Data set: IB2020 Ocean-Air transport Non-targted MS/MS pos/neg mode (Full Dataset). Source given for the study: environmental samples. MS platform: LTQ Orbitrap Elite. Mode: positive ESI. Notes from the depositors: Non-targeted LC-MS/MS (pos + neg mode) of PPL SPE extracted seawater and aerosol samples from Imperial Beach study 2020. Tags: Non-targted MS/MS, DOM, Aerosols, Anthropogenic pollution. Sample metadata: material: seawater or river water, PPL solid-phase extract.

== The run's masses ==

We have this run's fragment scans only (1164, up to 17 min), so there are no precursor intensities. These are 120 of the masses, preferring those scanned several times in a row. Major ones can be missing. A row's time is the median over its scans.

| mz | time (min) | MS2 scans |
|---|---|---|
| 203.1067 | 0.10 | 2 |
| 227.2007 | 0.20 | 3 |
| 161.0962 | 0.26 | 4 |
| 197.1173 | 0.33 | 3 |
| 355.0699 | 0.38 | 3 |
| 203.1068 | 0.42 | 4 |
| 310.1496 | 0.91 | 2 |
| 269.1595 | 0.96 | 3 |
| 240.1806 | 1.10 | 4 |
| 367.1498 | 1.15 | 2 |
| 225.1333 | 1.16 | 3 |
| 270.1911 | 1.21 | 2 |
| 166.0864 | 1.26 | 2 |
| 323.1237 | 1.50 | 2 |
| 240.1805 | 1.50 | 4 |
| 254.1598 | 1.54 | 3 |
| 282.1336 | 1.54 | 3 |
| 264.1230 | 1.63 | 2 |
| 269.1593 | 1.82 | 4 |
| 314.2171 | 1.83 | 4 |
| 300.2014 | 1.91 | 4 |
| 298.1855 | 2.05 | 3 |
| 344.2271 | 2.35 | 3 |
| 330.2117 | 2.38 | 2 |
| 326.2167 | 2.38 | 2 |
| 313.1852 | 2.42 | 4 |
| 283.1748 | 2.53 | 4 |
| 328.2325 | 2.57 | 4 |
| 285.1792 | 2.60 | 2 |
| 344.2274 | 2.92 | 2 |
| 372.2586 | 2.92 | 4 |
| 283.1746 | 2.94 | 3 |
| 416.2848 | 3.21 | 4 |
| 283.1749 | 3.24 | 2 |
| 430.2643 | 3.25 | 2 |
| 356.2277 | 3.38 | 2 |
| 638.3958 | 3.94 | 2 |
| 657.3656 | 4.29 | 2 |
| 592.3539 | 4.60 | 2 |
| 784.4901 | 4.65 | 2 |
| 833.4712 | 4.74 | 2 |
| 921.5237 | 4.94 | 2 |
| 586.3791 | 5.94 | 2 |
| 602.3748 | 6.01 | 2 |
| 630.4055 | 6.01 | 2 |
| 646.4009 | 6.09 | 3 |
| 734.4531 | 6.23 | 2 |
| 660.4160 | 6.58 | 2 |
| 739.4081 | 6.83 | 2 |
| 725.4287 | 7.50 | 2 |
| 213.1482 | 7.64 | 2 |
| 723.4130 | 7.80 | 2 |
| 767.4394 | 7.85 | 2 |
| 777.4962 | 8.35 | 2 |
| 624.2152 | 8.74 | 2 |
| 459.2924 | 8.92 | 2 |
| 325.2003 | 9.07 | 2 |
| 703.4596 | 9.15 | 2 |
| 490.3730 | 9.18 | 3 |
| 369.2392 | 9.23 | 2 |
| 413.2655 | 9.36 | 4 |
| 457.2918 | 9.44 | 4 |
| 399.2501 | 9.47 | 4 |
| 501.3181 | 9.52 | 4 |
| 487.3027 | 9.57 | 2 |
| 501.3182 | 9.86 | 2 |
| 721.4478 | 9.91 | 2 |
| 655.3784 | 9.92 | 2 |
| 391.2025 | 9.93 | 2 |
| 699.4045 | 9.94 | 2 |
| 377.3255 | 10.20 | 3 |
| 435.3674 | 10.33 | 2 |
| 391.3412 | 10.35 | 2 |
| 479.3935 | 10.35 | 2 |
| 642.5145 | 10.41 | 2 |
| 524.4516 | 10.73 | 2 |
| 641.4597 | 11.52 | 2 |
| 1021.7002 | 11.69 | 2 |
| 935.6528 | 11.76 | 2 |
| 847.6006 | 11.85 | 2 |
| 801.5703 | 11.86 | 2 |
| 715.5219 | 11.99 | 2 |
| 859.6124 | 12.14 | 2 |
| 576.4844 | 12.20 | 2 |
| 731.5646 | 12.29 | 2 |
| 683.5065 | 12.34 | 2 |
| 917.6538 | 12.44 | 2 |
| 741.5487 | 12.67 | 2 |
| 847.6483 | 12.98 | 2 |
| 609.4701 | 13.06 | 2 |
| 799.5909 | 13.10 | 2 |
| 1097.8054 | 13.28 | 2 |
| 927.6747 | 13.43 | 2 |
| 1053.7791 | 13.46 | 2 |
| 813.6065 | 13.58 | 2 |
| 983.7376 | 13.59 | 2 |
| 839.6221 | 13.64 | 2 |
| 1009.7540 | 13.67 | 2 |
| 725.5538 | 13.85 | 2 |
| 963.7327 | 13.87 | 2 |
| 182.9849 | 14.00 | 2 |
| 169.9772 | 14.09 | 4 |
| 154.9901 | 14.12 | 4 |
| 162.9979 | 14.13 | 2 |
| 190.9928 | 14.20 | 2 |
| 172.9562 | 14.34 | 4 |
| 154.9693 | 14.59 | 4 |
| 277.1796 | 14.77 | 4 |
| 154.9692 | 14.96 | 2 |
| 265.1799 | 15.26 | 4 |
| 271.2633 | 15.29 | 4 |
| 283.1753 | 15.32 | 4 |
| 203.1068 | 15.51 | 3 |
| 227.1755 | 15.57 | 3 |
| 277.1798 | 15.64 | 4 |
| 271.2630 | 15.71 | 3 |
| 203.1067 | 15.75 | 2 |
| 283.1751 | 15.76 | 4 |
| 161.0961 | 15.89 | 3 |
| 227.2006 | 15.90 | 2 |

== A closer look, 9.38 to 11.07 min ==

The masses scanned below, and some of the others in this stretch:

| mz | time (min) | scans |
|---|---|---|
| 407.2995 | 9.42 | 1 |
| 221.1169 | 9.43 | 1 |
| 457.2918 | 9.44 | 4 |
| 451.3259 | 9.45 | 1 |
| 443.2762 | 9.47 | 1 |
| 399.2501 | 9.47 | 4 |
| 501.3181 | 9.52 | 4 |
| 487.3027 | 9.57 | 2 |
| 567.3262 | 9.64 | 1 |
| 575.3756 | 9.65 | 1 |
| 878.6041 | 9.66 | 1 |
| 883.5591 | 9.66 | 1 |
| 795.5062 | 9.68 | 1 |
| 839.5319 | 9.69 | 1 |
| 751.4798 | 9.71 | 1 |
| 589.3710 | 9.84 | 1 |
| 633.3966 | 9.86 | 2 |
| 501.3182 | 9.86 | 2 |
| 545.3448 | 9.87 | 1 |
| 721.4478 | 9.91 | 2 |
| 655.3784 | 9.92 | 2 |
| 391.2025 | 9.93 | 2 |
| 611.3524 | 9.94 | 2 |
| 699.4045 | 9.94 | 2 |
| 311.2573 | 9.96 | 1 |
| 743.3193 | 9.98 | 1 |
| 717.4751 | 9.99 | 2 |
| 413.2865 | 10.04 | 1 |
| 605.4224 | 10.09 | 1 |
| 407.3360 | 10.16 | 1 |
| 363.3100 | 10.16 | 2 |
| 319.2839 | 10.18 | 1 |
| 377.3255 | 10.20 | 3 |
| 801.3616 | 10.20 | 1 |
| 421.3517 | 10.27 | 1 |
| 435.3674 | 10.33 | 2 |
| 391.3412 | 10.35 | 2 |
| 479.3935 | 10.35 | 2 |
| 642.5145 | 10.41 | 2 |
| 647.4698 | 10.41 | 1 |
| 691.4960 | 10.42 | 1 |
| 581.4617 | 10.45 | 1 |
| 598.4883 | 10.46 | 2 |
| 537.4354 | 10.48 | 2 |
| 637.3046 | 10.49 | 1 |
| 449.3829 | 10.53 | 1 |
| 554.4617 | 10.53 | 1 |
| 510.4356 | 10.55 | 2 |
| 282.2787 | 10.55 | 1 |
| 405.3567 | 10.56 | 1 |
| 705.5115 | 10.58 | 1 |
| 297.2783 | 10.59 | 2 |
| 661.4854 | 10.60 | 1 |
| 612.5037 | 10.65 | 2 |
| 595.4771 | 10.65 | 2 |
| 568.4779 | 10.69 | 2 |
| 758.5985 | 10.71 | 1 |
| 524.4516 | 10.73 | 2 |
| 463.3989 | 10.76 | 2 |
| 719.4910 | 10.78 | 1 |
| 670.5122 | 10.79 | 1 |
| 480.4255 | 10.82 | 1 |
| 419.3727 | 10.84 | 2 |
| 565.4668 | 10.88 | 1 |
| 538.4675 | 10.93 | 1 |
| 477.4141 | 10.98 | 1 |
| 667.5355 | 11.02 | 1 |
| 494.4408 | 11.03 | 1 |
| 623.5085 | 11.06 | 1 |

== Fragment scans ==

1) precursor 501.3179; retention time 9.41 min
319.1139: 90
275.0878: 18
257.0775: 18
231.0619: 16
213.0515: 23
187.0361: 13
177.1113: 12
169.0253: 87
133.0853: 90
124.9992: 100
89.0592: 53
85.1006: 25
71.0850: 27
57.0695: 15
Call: [M+H]+ of C23H49O9P; a weak lead is CCCCCCCCCCCCCOCCOCCOCCOCCOCCOP(=O)(O)O or something close to it. Estimated probability 0.51.
Ranked candidates for C23H49O9P [M+H]+:
CCCCCCCCCCCCCOCCOCCOCCOCCOCCOP(=O)(O)O (0.21)
other (0.79)
Assigned peaks:
57.0695 C4H9+
71.0850 C5H11+
85.1006 C6H13+
89.0592 C4H9O2+
124.9992 C2H6O4P+
169.0253 C4H10O5P+
177.1113 C8H17O4+
187.0361 C4H12O6P+
213.0515 C6H14O6P+
231.0619 C6H16O7P+
257.0775 C8H18O7P+
275.0878 C8H20O8P+
319.1139 C10H24O9P+ (loss of C13H26)

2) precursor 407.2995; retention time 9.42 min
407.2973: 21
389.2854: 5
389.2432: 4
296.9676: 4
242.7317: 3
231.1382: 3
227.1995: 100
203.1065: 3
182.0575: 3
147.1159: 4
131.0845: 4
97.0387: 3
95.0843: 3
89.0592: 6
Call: Tentative formulas, best first: C21H43O7+ 0.86. The first would be C21H42O7 as [M+H]+. If C21H43O7+: fragment formulas: 227.1995 C14H27O2+, 147.1159 C11H15+, 131.0845 C10H11+, 89.0592 C4H9O2+.

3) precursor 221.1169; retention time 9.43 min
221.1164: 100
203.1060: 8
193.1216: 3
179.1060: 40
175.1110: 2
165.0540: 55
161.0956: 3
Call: Ion formula C13H17O3+; adduct and structure open. Estimated probability 1.00.
Assigned peaks:
161.0956 C11H13O+ (loss of C2H4O2)
165.0540 C9H9O3+ (loss of C4H8)
179.1060 C11H15O2+ (loss of C2H2O)
193.1216 C12H17O2+ (loss of CO)
203.1060 C13H15O2+ (loss of H2O)
221.1164 C13H17O3+ (precursor)

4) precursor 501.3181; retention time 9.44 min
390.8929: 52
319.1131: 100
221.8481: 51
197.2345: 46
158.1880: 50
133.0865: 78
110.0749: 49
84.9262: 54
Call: Ion formula C23H50O9P+; adduct and structure open. A better scan would help confirm this.

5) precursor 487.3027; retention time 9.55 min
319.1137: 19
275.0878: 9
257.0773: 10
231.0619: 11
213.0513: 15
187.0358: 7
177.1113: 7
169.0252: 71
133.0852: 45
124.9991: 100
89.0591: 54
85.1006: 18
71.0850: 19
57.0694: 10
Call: [M+H]+ of C22H47O9P; a weak lead is CCCCCCCCCCCCOCCOCCOCCOCCOCCOP(=O)(O)O or something close to it. Estimated probability 0.66. Class: Organic phosphoric acids and derivatives.
Assigned peaks:
57.0694 C4H9+
71.0850 C5H11+
85.1006 C6H13+
89.0591 C4H9O2+
124.9991 C2H6O4P+
169.0252 C4H10O5P+
177.1113 C8H17O4+
187.0358 C4H12O6P+
213.0513 C6H14O6P+
231.0619 C6H16O7P+
257.0773 C8H18O7P+
275.0878 C8H20O8P+
319.1137 C10H24O9P+ (loss of C12H24)

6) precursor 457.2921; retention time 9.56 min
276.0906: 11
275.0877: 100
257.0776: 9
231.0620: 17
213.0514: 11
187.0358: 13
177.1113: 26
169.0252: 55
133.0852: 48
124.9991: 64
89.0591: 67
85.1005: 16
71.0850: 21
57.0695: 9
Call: [M+H]+ of C21H45O8P; a weak lead is CCCCCCCCCCCCCOCCOCCOCCOCCOP(=O)(O)O or something close to it. Estimated probability 0.51.
Ranked candidates for C21H45O8P [M+H]+:
CCCCCCCCCCCCCOCCOCCOCCOCCOP(=O)(O)O (0.32)
CC(C)CCCCCCCCCCOCCOCCOCCOCCOP(=O)(O)O (in silico) (0.03)
other (0.65)
Assigned peaks:
57.0695 C4H9+
71.0850 C5H11+
85.1005 C6H13+
89.0591 C4H9O2+
124.9991 C2H6O4P+
169.0252 C4H10O5P+
177.1113 C8H17O4+
187.0358 C4H12O6P+
213.0514 C6H14O6P+
231.0620 C6H16O7P+
257.0776 C8H18O7P+
275.0877 C8H20O8P+ (loss of C13H26)

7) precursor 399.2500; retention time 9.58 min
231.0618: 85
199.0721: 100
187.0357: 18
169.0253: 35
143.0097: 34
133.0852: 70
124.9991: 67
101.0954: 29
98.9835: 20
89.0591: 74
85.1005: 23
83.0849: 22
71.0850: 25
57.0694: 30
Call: Likely Tri(butoxyethyl)phosphate, CCCCOCCOP(=O)(OCCOCCCC)OCCOCCCC (C18H39O7P, [M+H]+). Estimated probability 0.72. Class: Organic phosphoric acids and derivatives.
Ranked candidates for C18H39O7P [M+H]+:
Tri(butoxyethyl)phosphate, CCCCOCCOP(=O)(OCCOCCCC)OCCOCCCC (0.72)
2-[2-(2-dodecoxyethoxy)ethoxy]ethyl dihydrogen phosphate, CCCCCCCCCCCCOCCOCCOCCOP(=O)(O)O (0.16)
other (0.12)
Assigned peaks:
57.0694 C4H9+ (piece *CCCC)
71.0850 C5H11+
83.0849 C6H11+
85.1005 C6H13+
89.0591 C4H9O2+
98.9835 H4O4P+
101.0954 C6H13O+ (piece *CCOCCCC)
124.9991 C2H6O4P+
143.0097 C2H8O5P+
169.0253 C4H10O5P+
187.0357 C4H12O6P+
199.0721 C6H16O5P+
231.0618 C6H16O7P+ (loss of C12H24)

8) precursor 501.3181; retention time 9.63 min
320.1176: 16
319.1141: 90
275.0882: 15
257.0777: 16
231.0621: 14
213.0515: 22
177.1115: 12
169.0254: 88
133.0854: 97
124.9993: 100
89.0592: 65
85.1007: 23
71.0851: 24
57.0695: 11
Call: [M+H]+ of C23H49O9P; a weak lead is CCCCCCCCCCCCCOCCOCCOCCOCCOCCOP(=O)(O)O or something close to it. Estimated probability 0.51.
Ranked candidates for C23H49O9P [M+H]+:
CCCCCCCCCCCCCOCCOCCOCCOCCOCCOP(=O)(O)O (0.21)
other (0.79)
Assigned peaks:
57.0695 C4H9+
71.0851 C5H11+
85.1007 C6H13+
89.0592 C4H9O2+
124.9993 C2H6O4P+
169.0254 C4H10O5P+
177.1115 C8H17O4+
213.0515 C6H14O6P+
231.0621 C6H16O7P+
257.0777 C8H18O7P+
275.0882 C8H20O8P+
319.1141 C10H24O9P+ (loss of C13H26)

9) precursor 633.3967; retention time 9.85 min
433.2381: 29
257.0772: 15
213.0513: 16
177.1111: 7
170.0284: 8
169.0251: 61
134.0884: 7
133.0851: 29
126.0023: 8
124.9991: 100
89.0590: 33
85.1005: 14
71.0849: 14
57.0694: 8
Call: Tentative formulas, best first: C34H58NaO9+ 0.53. The first would be C34H58O9 as [M+Na]+. If C34H58NaO9+: peaks explained: 433.2381 C19H38NaO9+, 257.0772 C13H14NaO4+, 213.0513 C11H10NaO3+, 169.0251 C9H6NaO2+, 85.1005 C6H13+, 71.0849 C5H11+, 57.0694 C4H9+.

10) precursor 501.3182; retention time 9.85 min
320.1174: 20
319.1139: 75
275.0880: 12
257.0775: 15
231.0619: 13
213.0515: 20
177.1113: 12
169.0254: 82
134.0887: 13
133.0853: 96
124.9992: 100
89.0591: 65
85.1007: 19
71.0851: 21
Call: [M+H]+ of C23H49O9P; a weak lead is CCCCCCCCCCCCCOCCOCCOCCOCCOCCOP(=O)(O)O or something close to it. Estimated probability 0.51.
Ranked candidates for C23H49O9P [M+H]+:
CCCCCCCCCCCCCOCCOCCOCCOCCOCCOP(=O)(O)O (0.21)
other (0.79)
Assigned peaks:
71.0851 C5H11+
85.1007 C6H13+
89.0591 C4H9O2+
124.9992 C2H6O4P+
169.0254 C4H10O5P+
177.1113 C8H17O4+
213.0515 C6H14O6P+
231.0619 C6H16O7P+
257.0775 C8H18O7P+
275.0880 C8H20O8P+
319.1139 C10H24O9P+ (loss of C13H26)

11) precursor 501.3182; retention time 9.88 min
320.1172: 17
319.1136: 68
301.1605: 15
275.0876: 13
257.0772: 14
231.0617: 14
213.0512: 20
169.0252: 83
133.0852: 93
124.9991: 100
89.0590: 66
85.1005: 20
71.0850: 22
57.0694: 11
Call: [M+H]+ of C23H49O9P; a weak lead is CCCCCCCCCCCCCOCCOCCOCCOCCOCCOP(=O)(O)O or something close to it. Estimated probability 0.51.
Ranked candidates for C23H49O9P [M+H]+:
CCCCCCCCCCCCCOCCOCCOCCOCCOCCOP(=O)(O)O (0.21)
other (0.79)
Assigned peaks:
57.0694 C4H9+
71.0850 C5H11+
85.1005 C6H13+
89.0590 C4H9O2+
124.9991 C2H6O4P+
169.0252 C4H10O5P+
213.0512 C6H14O6P+
231.0617 C6H16O7P+
257.0772 C8H18O7P+
275.0876 C8H20O8P+
319.1136 C10H24O9P+ (loss of C13H26)

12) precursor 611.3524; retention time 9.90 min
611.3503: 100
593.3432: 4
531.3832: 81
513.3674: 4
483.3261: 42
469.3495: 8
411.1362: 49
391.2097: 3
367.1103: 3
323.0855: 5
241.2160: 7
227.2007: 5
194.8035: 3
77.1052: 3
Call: Tentative composition C27H57NaO11P+. Estimated probability 0.60.
Ranked candidates for C27H57O11P [M+Na]+:
CCCCCCCCCCCCCOCCOCCOCCOCCOCCOCCOCCOP(=O)(O)O (in silico) (0.14)
other (0.86)
Assigned peaks:
323.0855 C10H21NaO8P+
411.1362 C14H29NaO10P+
531.3832 C27H56NaO8+ (loss of HPO3)
611.3503 C27H57NaO11P+ (precursor)

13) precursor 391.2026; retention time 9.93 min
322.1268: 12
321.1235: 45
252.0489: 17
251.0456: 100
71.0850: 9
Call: Likely formula C22H31O4P ([M+H]+, ion C22H32O4P+). Estimated probability 0.99.
Ranked candidates for C22H31O4P [M+H]+:
bis[4-(2-methylbutan-2-yl)phenyl] hydrogen phosphate, CCC(C)(C)c1ccc(OP(=O)(O)Oc2ccc(C(C)(C)CC)cc2)cc1 (0.21)
Isodecyl diphenyl phosphate, CC(C)CCCCCCCOP(=O)(Oc1ccccc1)Oc1ccccc1 (0.04)
other (0.75)
Assigned peaks:
71.0850 C5H11+
251.0456 C12H12O4P+ (loss of C10H20)
321.1235 C17H22O4P+ (loss of C5H10)

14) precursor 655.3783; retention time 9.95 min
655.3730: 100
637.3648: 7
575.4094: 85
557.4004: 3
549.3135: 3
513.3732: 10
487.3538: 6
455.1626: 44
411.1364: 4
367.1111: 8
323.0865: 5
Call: Precursor loses HPO3 to 575.4094. Tentative formulas, best first: C29H61NaO12P+ 0.56. The first would be C29H61O12P as [M+Na]+. If C29H61NaO12P+: peaks explained: 637.3648 C29H59NaO11P+, 575.4094 C29H60NaO9+, 513.3732 C27H54NaO7+, 487.3538 C27H52O5P+, 455.1626 C16H33NaO11P+, 411.1364 C14H29NaO10P+, 367.1111 C12H25NaO9P+.

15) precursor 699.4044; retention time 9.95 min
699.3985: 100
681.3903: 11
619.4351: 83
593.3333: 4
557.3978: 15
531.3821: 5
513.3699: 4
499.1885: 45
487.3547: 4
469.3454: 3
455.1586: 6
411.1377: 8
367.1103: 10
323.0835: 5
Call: [M+Na]+ of C31H65O13P; a weak lead is CCCCCCCCCCCCCOCCOCCOCCOCCOCCOCCOCCOCCOCCOP(=O)(O)O or something close to it. Estimated probability 0.54.
Assigned peaks:
411.1377 C14H29NaO10P+
499.1885 C18H37NaO12P+
531.3821 C27H56NaO8+ (loss of C4H9O5P)
557.3978 C29H58NaO8+ (loss of C2H7O5P)
619.4351 C31H64NaO10+ (loss of HPO3)
681.3903 C31H63NaO12P+ (loss of H2O)
699.3985 C31H65NaO13P+ (precursor)

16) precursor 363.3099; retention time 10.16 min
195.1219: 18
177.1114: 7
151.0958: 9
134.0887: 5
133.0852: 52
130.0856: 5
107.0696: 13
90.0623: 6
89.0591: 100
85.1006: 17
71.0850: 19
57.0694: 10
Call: Formula C20H42O5, ion [M+H]+. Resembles 3,6,9,12-Tetraoxatetracosan-1-ol (CCCCCCCCCCCCOCCOCCOCCOCCO) but not peak for peak; possibly an isomer. The spectrum does not place double bonds or branches.
Assigned peaks:
57.0694 C4H9+
71.0850 C5H11+
85.1006 C6H13+
107.0696 C4H11O3+
151.0958 C6H15O4+
195.1219 C8H19O5+ (loss of C12H24)

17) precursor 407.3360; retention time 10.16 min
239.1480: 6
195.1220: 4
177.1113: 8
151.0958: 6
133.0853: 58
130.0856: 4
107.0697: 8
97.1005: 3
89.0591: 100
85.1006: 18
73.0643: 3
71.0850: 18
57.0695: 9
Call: Level 2: Laureth-5 | C22H46O6 | [M+H]+ | CCCCCCCCCCCCOCCOCCOCCOCCOCCO Branching and double-bond position are not determined by this spectrum.
Assigned peaks:
57.0695 C4H9+
71.0850 C5H11+
73.0643 C4H9O+
85.1006 C6H13+
97.1005 C7H13+
151.0958 C6H15O4+
195.1220 C8H19O5+
239.1480 C10H23O6+ (loss of C12H24)

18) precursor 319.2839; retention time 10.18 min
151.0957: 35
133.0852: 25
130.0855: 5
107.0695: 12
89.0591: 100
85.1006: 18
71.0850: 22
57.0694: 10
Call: [M+H]+ of Triethylene Glycol Monododecyl Ether (C18H38O4); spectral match. CCCCCCCCCCCCOCCOCCOCCO The spectrum does not place double bonds or branches.
Assigned peaks:
57.0694 C4H9+
71.0850 C5H11+
85.1006 C6H13+
107.0695 C4H11O3+
151.0957 C6H15O4+ (loss of C12H24)

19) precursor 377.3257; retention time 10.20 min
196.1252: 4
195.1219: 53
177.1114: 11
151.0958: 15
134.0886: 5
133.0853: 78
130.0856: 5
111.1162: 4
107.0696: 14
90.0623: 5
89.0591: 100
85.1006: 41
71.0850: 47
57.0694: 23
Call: [M+H]+ of C21H44O5; a weak lead is 2-[2-[2-(2-tridecoxyethoxy)ethoxy]ethoxy]ethanol, CCCCCCCCCCCCCOCCOCCOCCOCCO or something close to it. Estimated probability 0.58.
Assigned peaks:
57.0694 C4H9+
71.0850 C5H11+
85.1006 C6H13+
107.0696 C4H11O3+
151.0958 C6H15O4+
195.1219 C8H19O5+ (loss of C13H26)

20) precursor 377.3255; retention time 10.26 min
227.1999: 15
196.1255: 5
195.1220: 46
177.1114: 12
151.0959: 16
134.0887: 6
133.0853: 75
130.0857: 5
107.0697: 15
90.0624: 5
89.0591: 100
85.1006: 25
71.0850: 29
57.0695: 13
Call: [M+H]+ of C21H44O5; a weak lead is 2-[2-[2-(2-tridecoxyethoxy)ethoxy]ethoxy]ethanol, CCCCCCCCCCCCCOCCOCCOCCOCCO or something close to it. Estimated probability 0.58.
Assigned peaks:
57.0695 C4H9+
71.0850 C5H11+
85.1006 C6H13+
107.0697 C4H11O3+
151.0959 C6H15O4+
195.1220 C8H19O5+ (loss of C13H26)

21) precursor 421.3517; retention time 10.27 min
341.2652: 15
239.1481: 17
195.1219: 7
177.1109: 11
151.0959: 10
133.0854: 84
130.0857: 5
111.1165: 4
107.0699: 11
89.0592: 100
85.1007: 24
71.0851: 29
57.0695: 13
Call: Likely formula C23H48O6 ([M+H]+, ion C23H49O6+). Estimated probability 0.97.
Ranked candidates for C23H48O6 [M+H]+:
2-[2-[2-[2-(2-tridecoxyethoxy)ethoxy]ethoxy]ethoxy]ethanol, CCCCCCCCCCCCCOCCOCCOCCOCCOCCO (0.48)
other (0.52)
Assigned peaks:
57.0695 C4H9+
71.0851 C5H11+
85.1007 C6H13+
107.0699 C4H11O3+
151.0959 C6H15O4+
195.1219 C8H19O5+
239.1481 C10H23O6+ (loss of C13H26)

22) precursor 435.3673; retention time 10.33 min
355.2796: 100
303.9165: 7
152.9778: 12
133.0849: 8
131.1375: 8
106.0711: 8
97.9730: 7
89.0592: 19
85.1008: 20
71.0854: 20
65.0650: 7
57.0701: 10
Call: Ion formula C24H51O6+; adduct and structure open. A better scan would help confirm this.

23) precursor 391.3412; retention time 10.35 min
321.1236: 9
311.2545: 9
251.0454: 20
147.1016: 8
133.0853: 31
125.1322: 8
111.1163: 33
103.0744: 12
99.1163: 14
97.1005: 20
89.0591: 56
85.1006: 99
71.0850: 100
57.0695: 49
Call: Likely formula C22H46O5 ([M+H]+, ion C22H47O5+). Estimated probability 0.95.
Ranked candidates for C22H46O5 [M+H]+:
2-[2-[2-(2-tetradecoxyethoxy)ethoxy]ethoxy]ethanol, CCCCCCCCCCCCCCOCCOCCOCCOCCO (0.15)
CCCCCCCCCCCCCOCC(C)OCCOCCOCCO (in silico) (0.03)
other (0.82)
Assigned peaks:
57.0695 C4H9+
71.0850 C5H11+
85.1006 C6H13+
97.1005 C7H13+
99.1163 C7H15+
103.0744 C5H11O2+
111.1163 C8H15+
125.1322 C9H17+
147.1016 C7H15O3+

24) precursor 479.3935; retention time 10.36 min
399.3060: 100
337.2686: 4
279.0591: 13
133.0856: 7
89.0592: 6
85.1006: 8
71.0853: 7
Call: Ion formula C26H55O7+; adduct and structure open. A better scan would help confirm this.

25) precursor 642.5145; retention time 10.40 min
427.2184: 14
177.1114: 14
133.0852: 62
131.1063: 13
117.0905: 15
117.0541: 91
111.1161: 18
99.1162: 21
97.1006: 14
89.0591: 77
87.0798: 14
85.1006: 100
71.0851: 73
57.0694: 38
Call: [M+NH4]+ of C33H68O10; a weak lead is CCCCCCCCCCCCCCCOCCOCCOCCOCCOCCOCCOCCOCCOCCO or something close to it. Estimated probability 0.52. Class: Organooxygen compounds.
Ranked candidates for C33H68O10 [M+NH4]+:
CCCCCCCCCCCCCCCOCCOCCOCCOCCOCCOCCOCCOCCOCCO (0.23)
CCCCCCCCCCCCCOCC(C)OCC(C)OCCOCCOCCOCCOCCOCCOCCO (0.09)
CCCCCCCCCCCCOCC(C)OCC(C)OCC(C)OCCOCCOCCOCCOCCOCCO (0.07)
CCCCCCCCCCCCCCOCC(C)OCCOCCOCCOCCOCCOCCOCCOCCO (in silico) (0.03)
other (0.58)
Assigned peaks:
57.0694 C4H9+
71.0851 C5H11+
85.1006 C6H13+
87.0798 C5H11O+
89.0591 C4H9O2+
97.1006 C7H13+
99.1162 C7H15+
111.1161 C8H15+
117.0541 C5H9O3+
117.0905 C6H13O2+
131.1063 C7H15O2+
177.1114 C8H17O4+

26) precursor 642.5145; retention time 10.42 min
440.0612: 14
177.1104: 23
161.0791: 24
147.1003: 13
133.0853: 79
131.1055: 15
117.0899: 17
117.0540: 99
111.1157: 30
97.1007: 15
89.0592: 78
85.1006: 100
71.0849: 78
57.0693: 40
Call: [M+NH4]+ of C33H68O10; a weak lead is CCCCCCCCCCCCCCCOCCOCCOCCOCCOCCOCCOCCOCCOCCO or something close to it. Estimated probability 0.52.
Ranked candidates for C33H68O10 [M+NH4]+:
CCCCCCCCCCCCCCCOCCOCCOCCOCCOCCOCCOCCOCCOCCO (0.23)
CCCCCCCCCCCCCOCC(C)OCC(C)OCCOCCOCCOCCOCCOCCOCCO (0.09)
CCCCCCCCCCCCOCC(C)OCC(C)OCC(C)OCCOCCOCCOCCOCCOCCO (0.07)
CCCCCCCCCCCCCCOCC(C)OCCOCCOCCOCCOCCOCCOCCOCCO (in silico) (0.03)
other (0.58)
Assigned peaks:
57.0693 C4H9+
71.0849 C5H11+
85.1006 C6H13+
89.0592 C4H9O2+
97.1007 C7H13+
111.1157 C8H15+
117.0540 C5H9O3+
117.0899 C6H13O2+
131.1055 C7H15O2+
147.1003 C7H15O3+
161.0791 C7H13O4+
177.1104 C8H17O4+

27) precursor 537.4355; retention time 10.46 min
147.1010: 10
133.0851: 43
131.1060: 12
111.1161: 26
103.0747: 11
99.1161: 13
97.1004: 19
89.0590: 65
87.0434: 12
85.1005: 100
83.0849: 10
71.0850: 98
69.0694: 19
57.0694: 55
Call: Likely formula C29H60O8 ([M+H]+, ion C29H61O8+). Estimated probability 0.93. Class: Organooxygen compounds.
Ranked candidates for C29H60O8 [M+H]+:
CCCCCCCCCCCCOCC(C)OCC(C)OCC(C)OCCOCCOCCOCCO (0.23)
CCCCCCCCCCCCCOCC(C)OCC(C)OCCOCCOCCOCCOCCO (0.09)
CCCCCCCCCCCCCCCOCCOCCOCCOCCOCCOCCOCCO (0.03)
other (0.65)
Assigned peaks:
57.0694 C4H9+
69.0694 C5H9+
71.0850 C5H11+
83.0849 C6H11+
85.1005 C6H13+
87.0434 C4H7O2+
97.1004 C7H13+
99.1161 C7H15+
103.0747 C5H11O2+
111.1161 C8H15+
131.1060 C7H15O2+
147.1010 C7H15O3+

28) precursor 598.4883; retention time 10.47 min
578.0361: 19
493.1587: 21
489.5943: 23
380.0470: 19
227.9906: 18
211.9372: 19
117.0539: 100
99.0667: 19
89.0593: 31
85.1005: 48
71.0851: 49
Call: Tentative composition C31H68NO9+. Estimated probability 0.63.
Ranked candidates for C31H64O9 [M+NH4]+:
CCCCCCCCCCCCCCCOCCOCCOCCOCCOCCOCCOCCOCCO (0.20)
CCCCCCCCCCOCCOCCOCCOCCOCCOCCOCCOCCOCC(C)CC (0.04)
other (0.76)
Assigned peaks:
71.0851 C5H11+
85.1005 C6H13+
117.0539 C5H9O3+

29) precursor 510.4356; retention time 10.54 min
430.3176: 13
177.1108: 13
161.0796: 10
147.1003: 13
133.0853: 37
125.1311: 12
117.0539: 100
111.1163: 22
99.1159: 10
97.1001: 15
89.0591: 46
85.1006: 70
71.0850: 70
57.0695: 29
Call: [M+NH4]+ of C27H56O7; a weak lead is CCCCCCCCCCCCCCCOCCOCCOCCOCCOCCOCCO or something close to it. Estimated probability 0.51.
Ranked candidates for C27H56O7 [M+NH4]+:
CCCCCCCCCCCCCCCOCCOCCOCCOCCOCCOCCO (0.10)
CCCCCCCCCCCCCCOCCOCCOCCOCCOCCOCCOC (in silico) (0.03)
CCCCCCCCCCCCCOCC(C)OCC(C)OCCOCCOCCOCCO (0.03)
other (0.84)
Assigned peaks:
57.0695 C4H9+
71.0850 C5H11+
85.1006 C6H13+
97.1001 C7H13+
99.1159 C7H15+
111.1163 C8H15+
117.0539 C5H9O3+
125.1311 C9H17+
147.1003 C7H15O3+
161.0796 C7H13O4+

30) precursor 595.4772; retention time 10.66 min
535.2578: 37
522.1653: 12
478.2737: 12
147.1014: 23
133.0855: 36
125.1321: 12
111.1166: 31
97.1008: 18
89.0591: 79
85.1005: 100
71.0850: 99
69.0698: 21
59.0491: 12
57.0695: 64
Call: Likely formula C32H66O9 ([M+H]+, ion C32H67O9+). Estimated probability 0.94.
Ranked candidates for C32H66O9 [M+H]+:
CCCCCCCCCCCCCCCCOCCOCCOCCOCCOCCOCCOCCOCCO (0.49)
other (0.51)
Assigned peaks:
57.0695 C4H9+
59.0491 C3H7O+
69.0698 C5H9+
71.0850 C5H11+
85.1005 C6H13+
97.1008 C7H13+
111.1166 C8H15+
125.1321 C9H17+
147.1014 C7H15O3+

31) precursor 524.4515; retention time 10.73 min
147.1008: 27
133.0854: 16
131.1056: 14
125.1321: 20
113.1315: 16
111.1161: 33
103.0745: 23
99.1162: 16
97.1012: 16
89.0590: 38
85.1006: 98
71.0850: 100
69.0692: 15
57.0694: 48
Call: Likely formula C28H58O7 ([M+NH4]+, ion C28H62NO7+). Estimated probability 0.93.
Ranked candidates for C28H58O7 [M+NH4]+:
CCCCCCCCCCCCCOCC(C)OCC(C)OCC(C)OCCOCCOCCO (0.21)
other (0.79)
Assigned peaks:
57.0694 C4H9+
69.0692 C5H9+
71.0850 C5H11+
85.1006 C6H13+
97.1012 C7H13+
99.1162 C7H15+
103.0745 C5H11O2+
111.1161 C8H15+
113.1315 C8H17+
125.1321 C9H17+
131.1056 C7H15O2+
147.1008 C7H15O3+

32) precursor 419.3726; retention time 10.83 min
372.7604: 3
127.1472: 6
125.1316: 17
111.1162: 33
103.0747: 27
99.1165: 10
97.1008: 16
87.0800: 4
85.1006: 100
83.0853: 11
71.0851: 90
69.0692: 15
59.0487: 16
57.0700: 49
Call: Likely formula C24H50O5 ([M+H]+, ion C24H51O5+). Estimated probability 0.92.
Ranked candidates for C24H50O5 [M+H]+:
CCCCCCCCCCCCOCC(C)OCC(C)OCC(C)OCC(C)O (0.09)
CCCCCCCCCCCCCOCC(C)OCC(C)OCC(C)OCCO (in silico) (0.03)
other (0.88)
Assigned peaks:
57.0700 C4H9+
59.0487 C3H7O+
69.0692 C5H9+
71.0851 C5H11+
83.0853 C6H11+
85.1006 C6H13+
97.1008 C7H13+
99.1165 C7H15+
103.0747 C5H11O2+
111.1162 C8H15+
125.1316 C9H17+
127.1472 C9H19+

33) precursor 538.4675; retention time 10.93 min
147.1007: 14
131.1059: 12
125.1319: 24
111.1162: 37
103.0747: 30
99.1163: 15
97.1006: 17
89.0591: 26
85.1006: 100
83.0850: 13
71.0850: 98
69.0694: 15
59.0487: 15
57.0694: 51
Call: Likely formula C29H60O7 ([M+NH4]+, ion C29H64NO7+). Estimated probability 0.91.
Ranked candidates for C29H60O7 [M+NH4]+:
CCCCCCCCCCCCCOCC(C)OCC(C)OCC(C)OCC(C)OCCOCCO (0.25)
CCCCCCCCCCCCCCOCC(C)OCC(C)OCC(C)OCCOCCOCCO (0.04)
CCCCCCCCCCCCCCCOCC(C)OCC(C)OCCOCCOCCOCCO (0.03)
other (0.68)
Assigned peaks:
57.0694 C4H9+
59.0487 C3H7O+
69.0694 C5H9+
71.0850 C5H11+
83.0850 C6H11+
85.1006 C6H13+
97.1006 C7H13+
99.1163 C7H15+
103.0747 C5H11O2+
111.1162 C8H15+
125.1319 C9H17+
131.1059 C7H15O2+
147.1007 C7H15O3+

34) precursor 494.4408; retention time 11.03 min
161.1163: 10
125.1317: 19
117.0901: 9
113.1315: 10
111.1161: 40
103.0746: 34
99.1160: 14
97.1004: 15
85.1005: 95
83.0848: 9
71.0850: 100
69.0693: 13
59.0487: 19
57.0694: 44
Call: Likely formula C27H56O6 ([M+NH4]+, ion C27H60NO6+). Estimated probability 0.95.
Assigned peaks:
57.0694 C4H9+
59.0487 C3H7O+
69.0693 C5H9+
71.0850 C5H11+
83.0848 C6H11+
85.1005 C6H13+
97.1004 C7H13+
99.1160 C7H15+
103.0746 C5H11O2+
111.1161 C8H15+
113.1315 C8H17+
117.0901 C6H13O2+
125.1317 C9H17+
161.1163 C8H17O3+

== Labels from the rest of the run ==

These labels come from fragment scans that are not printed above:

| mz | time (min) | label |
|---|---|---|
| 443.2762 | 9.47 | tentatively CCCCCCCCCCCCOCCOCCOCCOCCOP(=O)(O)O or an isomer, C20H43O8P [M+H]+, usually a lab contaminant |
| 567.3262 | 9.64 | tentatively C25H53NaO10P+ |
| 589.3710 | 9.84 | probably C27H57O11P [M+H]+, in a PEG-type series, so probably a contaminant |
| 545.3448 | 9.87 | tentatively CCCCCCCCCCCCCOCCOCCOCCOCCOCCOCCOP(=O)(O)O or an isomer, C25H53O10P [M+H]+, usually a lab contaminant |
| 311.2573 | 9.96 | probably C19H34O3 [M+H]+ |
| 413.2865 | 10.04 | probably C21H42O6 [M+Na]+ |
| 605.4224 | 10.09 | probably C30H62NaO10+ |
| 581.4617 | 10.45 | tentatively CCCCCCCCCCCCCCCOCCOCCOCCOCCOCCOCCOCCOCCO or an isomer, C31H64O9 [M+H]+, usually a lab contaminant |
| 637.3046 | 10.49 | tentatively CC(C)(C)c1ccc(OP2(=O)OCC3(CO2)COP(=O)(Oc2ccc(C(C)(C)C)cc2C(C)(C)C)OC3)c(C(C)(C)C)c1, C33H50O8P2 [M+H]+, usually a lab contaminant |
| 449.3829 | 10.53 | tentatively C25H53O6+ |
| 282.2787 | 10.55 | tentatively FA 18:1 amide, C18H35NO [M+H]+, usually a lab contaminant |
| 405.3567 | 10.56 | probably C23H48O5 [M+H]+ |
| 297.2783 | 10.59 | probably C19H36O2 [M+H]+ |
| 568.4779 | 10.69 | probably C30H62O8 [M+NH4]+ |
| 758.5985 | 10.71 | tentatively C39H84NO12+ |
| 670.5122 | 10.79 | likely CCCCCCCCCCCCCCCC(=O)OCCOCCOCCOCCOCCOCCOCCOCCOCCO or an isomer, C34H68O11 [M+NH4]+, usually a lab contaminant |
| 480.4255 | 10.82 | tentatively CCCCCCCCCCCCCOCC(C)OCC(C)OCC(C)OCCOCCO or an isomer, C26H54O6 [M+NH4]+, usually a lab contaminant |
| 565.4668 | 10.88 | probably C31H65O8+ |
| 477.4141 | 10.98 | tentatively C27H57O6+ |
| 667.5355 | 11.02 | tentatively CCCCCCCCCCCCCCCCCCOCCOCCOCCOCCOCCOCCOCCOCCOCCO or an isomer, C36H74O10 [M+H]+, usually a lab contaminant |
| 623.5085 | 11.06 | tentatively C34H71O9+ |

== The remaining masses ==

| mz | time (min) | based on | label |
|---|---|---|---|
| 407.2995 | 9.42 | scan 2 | unassigned |
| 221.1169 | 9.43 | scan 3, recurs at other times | C13H17O3+ (perhaps background, or a peak's tail) |
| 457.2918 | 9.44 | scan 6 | tentatively CCCCCCCCCCCCCOCCOCCOCCOCCOP(=O)(O)O or an isomer, C21H45O8P [M+H]+, usually a lab contaminant |
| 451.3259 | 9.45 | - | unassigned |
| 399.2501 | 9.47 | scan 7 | likely Tri(butoxyethyl)phosphate, C18H39O7P [M+H]+, usually a lab contaminant |
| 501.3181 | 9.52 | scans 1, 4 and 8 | tentatively CCCCCCCCCCCCCOCCOCCOCCOCCOCCOP(=O)(O)O or an isomer, C23H49O9P [M+H]+, usually a lab contaminant |
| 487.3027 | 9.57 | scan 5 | tentatively CCCCCCCCCCCCOCCOCCOCCOCCOCCOP(=O)(O)O or an isomer, C22H47O9P [M+H]+, usually a lab contaminant |
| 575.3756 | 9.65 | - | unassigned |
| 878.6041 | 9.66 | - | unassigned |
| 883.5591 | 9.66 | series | probably a PEG-type polymer or detergent, in a series 44.026 Da apart in neutral mass |
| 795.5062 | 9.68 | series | probably a PEG-type polymer or detergent, in a series 44.026 Da apart in neutral mass |
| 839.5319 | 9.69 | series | probably a PEG-type polymer or detergent, in a series 44.026 Da apart in neutral mass |
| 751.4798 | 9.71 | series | probably a PEG-type polymer or detergent, in a series 44.026 Da apart in neutral mass |
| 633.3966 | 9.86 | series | probably a PEG-type polymer or detergent, in a series 44.026 Da apart in neutral mass |
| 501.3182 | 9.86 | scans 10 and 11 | tentatively CCCCCCCCCCCCCOCCOCCOCCOCCOCCOP(=O)(O)O or an isomer, C23H49O9P [M+H]+, usually a lab contaminant |
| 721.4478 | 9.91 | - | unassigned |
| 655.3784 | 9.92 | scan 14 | unassigned |
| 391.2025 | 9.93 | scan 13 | probably C22H31O4P [M+H]+ |
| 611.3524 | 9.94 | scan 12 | tentatively C27H57NaO11P+ |
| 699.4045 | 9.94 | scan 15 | tentatively CCCCCCCCCCCCCOCCOCCOCCOCCOCCOCCOCCOCCOCCOP(=O)(O)O or an isomer, C31H65O13P [M+Na]+, usually a lab contaminant |
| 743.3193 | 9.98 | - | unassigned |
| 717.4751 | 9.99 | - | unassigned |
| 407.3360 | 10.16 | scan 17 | putatively Laureth-5 or an isomer, C22H46O6 [M+H]+, usually a lab contaminant |
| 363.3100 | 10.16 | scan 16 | tentatively 3,6,9,12-Tetraoxatetracosan-1-ol or an isomer, C20H42O5 [M+H]+, usually a lab contaminant |
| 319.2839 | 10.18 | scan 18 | putatively Triethylene Glycol Monododecyl Ether or an isomer, C18H38O4 [M+H]+, usually a lab contaminant |
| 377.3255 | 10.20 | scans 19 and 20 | tentatively 2-[2-[2-(2-tridecoxyethoxy)ethoxy]ethoxy]ethanol or an isomer, C21H44O5 [M+H]+, usually a lab contaminant |
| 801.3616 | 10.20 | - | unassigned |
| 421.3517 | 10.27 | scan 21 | probably C23H48O6 [M+H]+ |
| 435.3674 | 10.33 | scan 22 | probably C24H51O6+ |
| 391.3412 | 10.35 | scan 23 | probably C22H46O5 [M+H]+ |
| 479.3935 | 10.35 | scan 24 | probably C26H55O7+ |
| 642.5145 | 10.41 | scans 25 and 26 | tentatively CCCCCCCCCCCCCCCOCCOCCOCCOCCOCCOCCOCCOCCOCCO or an isomer, C33H68O10 [M+NH4]+, usually a lab contaminant |
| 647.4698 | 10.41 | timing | probably [M+Na]+ of the molecule that gives 642.5145 (tentatively CCCCCCCCCCCCCCCOCCOCCOCCOCCOCCOCCOCCOCCOCCO or an isomer), usually a lab contaminant |
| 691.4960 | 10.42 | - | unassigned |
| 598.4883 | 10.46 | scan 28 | tentatively C31H68NO9+ |
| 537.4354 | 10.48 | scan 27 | probably C29H60O8 [M+H]+ |
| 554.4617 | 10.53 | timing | probably [M+NH4]+ of the molecule that gives 537.4354 (C29H60O8) |
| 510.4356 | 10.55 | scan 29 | tentatively CCCCCCCCCCCCCCCOCCOCCOCCOCCOCCOCCO or an isomer, C27H56O7 [M+NH4]+, usually a lab contaminant |
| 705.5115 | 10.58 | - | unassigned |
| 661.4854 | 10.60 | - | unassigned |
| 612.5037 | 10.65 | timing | probably [M+NH4]+ of the molecule that gives 595.4771 (C32H66O9) |
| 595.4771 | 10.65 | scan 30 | probably C32H66O9 [M+H]+ |
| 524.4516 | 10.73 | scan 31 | probably C28H58O7 [M+NH4]+ |
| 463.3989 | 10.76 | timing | probably [M+H]+ of the molecule that gives 480.4255 (tentatively CCCCCCCCCCCCCOCC(C)OCC(C)OCC(C)OCCOCCO or an isomer), usually a lab contaminant |
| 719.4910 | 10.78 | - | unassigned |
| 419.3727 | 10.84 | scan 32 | probably C24H50O5 [M+H]+ |
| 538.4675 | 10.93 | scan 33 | probably C29H60O7 [M+NH4]+ |
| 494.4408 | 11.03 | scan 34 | probably C27H56O6 [M+NH4]+ |

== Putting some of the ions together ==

- At 10.41 min, 2 masses probably come from one molecule, tentatively CCCCCCCCCCCCCCCOCCOCCOCCOCCOCCOCCOCCOCCOCCO or an isomer (C33H68O10), usually a lab contaminant: 642.5145 [M+NH4]+ and 647.4698 [M+Na]+.
- At 10.48 min, 2 masses probably come from one molecule, C29H60O8: 537.4354 [M+H]+ and 554.4617 [M+NH4]+.
- At 10.65 min, 2 masses probably come from one molecule, C32H66O9: 595.4771 [M+H]+ and 612.5037 [M+NH4]+.
- At 10.82 min, 2 masses probably come from one molecule, tentatively CCCCCCCCCCCCCOCC(C)OCC(C)OCC(C)OCCOCCO or an isomer (C26H54O6), usually a lab contaminant: 480.4255 [M+NH4]+ and 463.3989 [M+H]+.